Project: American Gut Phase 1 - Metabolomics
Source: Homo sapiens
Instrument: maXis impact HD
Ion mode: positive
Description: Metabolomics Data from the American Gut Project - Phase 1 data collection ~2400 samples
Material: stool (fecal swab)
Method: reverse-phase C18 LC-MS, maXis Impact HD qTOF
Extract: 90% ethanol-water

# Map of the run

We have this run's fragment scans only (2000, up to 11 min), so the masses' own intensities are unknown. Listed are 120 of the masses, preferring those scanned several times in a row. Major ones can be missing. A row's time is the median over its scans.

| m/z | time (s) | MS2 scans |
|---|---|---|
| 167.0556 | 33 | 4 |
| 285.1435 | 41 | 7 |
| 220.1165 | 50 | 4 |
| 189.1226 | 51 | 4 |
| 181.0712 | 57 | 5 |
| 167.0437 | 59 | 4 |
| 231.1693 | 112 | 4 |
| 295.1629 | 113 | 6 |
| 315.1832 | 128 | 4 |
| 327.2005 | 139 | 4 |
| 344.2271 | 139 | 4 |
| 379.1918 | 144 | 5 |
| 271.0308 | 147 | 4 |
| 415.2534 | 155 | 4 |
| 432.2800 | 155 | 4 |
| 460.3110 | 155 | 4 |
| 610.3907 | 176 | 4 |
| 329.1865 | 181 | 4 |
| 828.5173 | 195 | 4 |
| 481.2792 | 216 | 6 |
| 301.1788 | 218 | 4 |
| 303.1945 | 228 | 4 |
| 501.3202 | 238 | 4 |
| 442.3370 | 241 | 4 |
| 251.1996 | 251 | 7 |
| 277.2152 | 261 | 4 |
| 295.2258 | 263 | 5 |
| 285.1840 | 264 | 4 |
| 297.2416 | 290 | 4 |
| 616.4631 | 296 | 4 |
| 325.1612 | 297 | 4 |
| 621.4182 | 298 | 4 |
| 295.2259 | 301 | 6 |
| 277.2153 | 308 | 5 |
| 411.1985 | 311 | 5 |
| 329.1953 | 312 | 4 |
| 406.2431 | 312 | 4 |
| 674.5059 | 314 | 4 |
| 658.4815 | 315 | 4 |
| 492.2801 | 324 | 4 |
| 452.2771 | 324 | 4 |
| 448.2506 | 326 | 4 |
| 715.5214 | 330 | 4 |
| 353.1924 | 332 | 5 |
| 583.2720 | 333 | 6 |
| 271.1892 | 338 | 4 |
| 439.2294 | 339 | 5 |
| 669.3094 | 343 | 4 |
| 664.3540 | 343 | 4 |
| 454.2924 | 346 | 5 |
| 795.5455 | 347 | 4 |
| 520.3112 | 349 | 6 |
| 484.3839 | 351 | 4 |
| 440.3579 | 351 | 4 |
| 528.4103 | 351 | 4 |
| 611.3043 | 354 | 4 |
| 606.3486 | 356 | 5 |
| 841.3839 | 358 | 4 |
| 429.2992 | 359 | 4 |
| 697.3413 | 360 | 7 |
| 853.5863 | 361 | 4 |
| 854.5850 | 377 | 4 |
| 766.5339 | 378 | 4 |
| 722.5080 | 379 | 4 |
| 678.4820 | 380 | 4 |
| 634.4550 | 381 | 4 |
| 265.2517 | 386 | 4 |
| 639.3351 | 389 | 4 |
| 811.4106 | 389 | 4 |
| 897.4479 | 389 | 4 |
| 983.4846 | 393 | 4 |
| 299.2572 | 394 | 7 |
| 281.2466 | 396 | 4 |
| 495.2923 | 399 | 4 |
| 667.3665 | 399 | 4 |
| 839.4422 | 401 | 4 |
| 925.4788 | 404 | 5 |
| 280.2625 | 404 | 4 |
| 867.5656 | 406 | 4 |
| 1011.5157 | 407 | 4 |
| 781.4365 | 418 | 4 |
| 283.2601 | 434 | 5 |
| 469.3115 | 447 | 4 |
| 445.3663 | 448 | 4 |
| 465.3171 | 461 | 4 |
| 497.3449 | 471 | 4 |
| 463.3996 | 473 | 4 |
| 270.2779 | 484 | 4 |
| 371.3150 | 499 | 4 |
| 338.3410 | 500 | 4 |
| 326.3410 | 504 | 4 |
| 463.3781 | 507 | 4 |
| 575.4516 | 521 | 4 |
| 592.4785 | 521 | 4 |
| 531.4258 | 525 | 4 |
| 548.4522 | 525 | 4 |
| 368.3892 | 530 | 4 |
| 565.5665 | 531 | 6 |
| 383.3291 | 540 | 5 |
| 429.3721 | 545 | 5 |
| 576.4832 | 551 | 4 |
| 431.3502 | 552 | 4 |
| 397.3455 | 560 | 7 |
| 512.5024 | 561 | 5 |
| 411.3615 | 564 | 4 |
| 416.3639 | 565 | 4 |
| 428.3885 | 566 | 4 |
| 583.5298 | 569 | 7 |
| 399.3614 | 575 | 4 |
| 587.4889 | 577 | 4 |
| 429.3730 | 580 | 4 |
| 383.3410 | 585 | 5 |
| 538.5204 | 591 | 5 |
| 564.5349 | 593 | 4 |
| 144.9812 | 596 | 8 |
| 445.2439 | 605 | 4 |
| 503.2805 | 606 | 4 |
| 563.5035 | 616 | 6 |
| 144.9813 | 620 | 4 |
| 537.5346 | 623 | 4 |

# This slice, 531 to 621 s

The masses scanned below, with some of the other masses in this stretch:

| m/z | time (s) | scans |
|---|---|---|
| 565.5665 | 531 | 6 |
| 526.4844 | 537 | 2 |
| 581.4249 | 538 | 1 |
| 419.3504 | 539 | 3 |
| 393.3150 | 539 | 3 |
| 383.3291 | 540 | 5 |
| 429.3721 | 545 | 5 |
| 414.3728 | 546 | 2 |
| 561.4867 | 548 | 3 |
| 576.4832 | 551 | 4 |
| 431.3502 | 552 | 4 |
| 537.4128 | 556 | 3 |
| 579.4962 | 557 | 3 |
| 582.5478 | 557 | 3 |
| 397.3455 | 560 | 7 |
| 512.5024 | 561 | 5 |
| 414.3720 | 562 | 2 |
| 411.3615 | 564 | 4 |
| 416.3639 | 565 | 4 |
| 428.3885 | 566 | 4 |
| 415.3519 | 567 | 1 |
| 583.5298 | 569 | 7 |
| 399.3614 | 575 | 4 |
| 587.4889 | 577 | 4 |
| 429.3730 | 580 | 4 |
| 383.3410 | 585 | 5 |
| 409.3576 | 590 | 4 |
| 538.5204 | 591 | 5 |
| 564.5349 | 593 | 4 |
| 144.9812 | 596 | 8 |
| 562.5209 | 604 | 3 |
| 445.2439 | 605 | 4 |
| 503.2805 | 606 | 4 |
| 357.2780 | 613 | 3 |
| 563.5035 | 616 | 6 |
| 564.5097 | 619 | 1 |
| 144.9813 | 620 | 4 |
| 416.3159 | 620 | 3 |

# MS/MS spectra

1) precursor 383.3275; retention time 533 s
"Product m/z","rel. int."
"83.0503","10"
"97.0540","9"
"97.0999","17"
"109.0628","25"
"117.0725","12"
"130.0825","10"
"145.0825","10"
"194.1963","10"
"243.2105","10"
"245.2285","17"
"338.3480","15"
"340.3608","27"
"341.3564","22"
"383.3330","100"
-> By mass alone: 97.0999 C7H13+. No confident formula. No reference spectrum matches.

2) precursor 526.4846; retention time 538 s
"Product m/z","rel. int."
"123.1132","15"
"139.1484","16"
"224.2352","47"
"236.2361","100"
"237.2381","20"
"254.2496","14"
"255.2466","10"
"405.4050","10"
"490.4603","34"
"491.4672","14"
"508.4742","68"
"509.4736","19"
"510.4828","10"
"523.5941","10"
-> Precursor loses 2 H2O to 490.4603. No confident formula. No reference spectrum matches.

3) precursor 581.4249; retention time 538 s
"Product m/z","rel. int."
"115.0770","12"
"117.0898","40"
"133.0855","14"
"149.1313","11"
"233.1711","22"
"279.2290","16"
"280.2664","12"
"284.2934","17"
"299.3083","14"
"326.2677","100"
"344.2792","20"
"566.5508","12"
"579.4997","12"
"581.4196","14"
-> Tentative composition C30H61O10+. A better scan would help confirm this.

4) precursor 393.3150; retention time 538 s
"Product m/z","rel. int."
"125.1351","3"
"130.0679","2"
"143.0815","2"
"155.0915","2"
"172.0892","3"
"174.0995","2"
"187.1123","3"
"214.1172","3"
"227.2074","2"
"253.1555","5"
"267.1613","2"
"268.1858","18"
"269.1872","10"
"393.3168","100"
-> By mass alone: 155.0915 C6H11N4O+. No confident formula. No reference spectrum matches.

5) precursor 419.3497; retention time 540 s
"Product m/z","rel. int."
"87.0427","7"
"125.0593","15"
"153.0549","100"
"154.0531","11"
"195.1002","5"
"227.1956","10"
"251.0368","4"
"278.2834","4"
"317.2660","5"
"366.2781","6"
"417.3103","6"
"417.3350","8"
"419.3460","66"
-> Ion formula C27H47O3+; adduct and structure open. A better scan would help confirm this.

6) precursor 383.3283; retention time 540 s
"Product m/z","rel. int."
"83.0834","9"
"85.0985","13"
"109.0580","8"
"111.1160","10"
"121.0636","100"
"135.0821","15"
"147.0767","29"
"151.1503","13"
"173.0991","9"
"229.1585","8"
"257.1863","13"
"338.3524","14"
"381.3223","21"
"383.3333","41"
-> Tentative composition C27H43O+. A better scan would help confirm this.

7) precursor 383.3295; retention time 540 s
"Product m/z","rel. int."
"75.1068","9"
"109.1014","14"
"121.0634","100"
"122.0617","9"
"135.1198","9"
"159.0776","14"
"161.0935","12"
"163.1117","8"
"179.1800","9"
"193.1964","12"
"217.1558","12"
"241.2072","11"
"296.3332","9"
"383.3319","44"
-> Tentative composition C27H43O+. Estimated probability 0.59.
Assigned peaks:
- 383.3319 C27H43O+ (precursor)
- 121.0634 C8H9O+
Structure candidates for C27H42O [M+H]+, most likely first:
- 0.14 CC(C)CCCC(C)C1CCC2C3CCC4=CC=CC(=O)C4(C)C3CCC12C
- 0.11 CC(C)CCCC(C)C1CCC2C3CC=C4C(=O)C=CCC4(C)C3CCC12C
- 0.09 CC(C)CCCC(C)C1CCC2C3CCC4=CC(=O)C=CC4(C)C3CCC12C
- 0.66 none of these

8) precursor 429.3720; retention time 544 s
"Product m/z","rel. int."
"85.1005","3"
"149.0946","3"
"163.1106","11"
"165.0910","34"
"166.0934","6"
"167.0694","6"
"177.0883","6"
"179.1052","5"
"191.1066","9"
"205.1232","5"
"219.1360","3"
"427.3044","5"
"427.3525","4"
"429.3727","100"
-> By mass alone: 167.0694 C9H11O3+, 163.1106 C11H15O+, 85.1005 C6H13+. No confident formula. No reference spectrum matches.

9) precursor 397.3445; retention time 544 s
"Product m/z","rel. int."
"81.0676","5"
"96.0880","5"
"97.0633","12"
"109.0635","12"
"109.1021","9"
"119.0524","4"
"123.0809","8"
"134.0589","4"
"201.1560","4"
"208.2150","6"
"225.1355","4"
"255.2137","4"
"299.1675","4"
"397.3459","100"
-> No confident formula. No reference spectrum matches.

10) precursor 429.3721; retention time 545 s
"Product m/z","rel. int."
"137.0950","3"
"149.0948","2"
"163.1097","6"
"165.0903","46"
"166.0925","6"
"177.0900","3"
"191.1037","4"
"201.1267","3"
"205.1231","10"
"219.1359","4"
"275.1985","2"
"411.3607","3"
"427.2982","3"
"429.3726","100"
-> Ranked ion formulas (unconfirmed): C29H49O2+ 0.90. If C29H49O2+: fragments: 275.1985 C18H27O2+, 219.1359 C14H19O2+, 177.0900 C11H13O2+, 165.0903 C10H13O2+, 163.1097 C11H15O+, 149.0948 C10H13O+, 137.0950 C9H13O+. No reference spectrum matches.

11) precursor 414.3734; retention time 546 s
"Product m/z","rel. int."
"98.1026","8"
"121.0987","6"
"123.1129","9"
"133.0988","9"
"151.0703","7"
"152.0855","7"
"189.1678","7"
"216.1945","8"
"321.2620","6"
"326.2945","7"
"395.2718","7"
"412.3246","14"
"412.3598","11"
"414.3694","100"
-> Tentative composition C28H48NO+. A better scan would help confirm this.

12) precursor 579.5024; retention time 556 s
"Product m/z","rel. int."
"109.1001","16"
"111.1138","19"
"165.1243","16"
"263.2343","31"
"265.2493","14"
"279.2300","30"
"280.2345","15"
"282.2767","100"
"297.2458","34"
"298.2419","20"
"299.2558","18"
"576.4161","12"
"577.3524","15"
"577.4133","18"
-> By mass alone: 109.1001 C8H13+. No confident formula. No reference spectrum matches.

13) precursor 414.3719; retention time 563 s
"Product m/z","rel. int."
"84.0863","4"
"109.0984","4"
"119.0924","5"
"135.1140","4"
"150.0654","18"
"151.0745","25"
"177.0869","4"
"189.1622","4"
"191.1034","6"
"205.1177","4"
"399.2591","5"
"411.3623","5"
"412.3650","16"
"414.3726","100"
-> By mass alone: 151.0745 C9H11O2+. No confident formula. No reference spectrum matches.

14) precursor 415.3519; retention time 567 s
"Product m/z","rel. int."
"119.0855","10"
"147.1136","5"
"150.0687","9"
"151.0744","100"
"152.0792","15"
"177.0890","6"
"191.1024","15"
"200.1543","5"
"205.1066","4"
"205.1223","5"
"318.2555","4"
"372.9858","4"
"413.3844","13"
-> Ranked ion formulas (unconfirmed): C23H47N2O4+ 0.09. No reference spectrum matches.

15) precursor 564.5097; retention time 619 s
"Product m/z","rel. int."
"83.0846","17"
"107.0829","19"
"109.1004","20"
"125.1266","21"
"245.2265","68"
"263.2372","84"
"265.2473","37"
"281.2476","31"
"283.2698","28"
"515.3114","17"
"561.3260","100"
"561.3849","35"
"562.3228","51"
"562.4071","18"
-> By mass alone: 109.1004 C8H13+, 83.0846 C6H11+. No confident formula. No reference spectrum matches.

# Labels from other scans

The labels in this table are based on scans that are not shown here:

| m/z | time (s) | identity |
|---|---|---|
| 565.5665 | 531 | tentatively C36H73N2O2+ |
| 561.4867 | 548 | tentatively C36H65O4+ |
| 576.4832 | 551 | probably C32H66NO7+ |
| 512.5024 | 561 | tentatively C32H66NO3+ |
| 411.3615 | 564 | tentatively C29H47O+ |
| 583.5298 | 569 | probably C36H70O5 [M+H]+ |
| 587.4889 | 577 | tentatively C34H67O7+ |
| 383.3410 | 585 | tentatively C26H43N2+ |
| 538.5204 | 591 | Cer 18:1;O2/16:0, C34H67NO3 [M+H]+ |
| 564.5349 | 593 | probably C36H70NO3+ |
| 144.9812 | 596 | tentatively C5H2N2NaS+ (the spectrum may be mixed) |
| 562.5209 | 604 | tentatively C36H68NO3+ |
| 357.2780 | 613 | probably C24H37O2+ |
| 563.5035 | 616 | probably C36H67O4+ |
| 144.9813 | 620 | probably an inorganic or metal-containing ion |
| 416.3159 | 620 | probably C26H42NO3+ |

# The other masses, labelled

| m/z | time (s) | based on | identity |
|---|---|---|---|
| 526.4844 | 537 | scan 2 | unlabelled |
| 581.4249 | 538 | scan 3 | tentatively C30H61O10+ |
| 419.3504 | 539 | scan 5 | probably C27H47O3+ |
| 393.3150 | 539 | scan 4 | unlabelled |
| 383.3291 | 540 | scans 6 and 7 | tentatively C27H43O+ |
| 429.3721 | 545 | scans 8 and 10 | unlabelled |
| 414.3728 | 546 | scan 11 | tentatively C28H48NO+ |
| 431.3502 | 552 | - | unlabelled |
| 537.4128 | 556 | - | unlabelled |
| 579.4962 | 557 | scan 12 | unlabelled |
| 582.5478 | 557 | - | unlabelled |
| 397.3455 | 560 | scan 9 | unlabelled |
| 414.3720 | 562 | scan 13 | unlabelled |
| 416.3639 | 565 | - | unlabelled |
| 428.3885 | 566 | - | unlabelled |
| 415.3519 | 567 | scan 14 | unlabelled |
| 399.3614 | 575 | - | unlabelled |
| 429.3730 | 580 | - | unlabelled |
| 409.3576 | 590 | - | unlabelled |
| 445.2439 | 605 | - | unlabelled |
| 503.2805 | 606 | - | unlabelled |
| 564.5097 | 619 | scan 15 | unlabelled |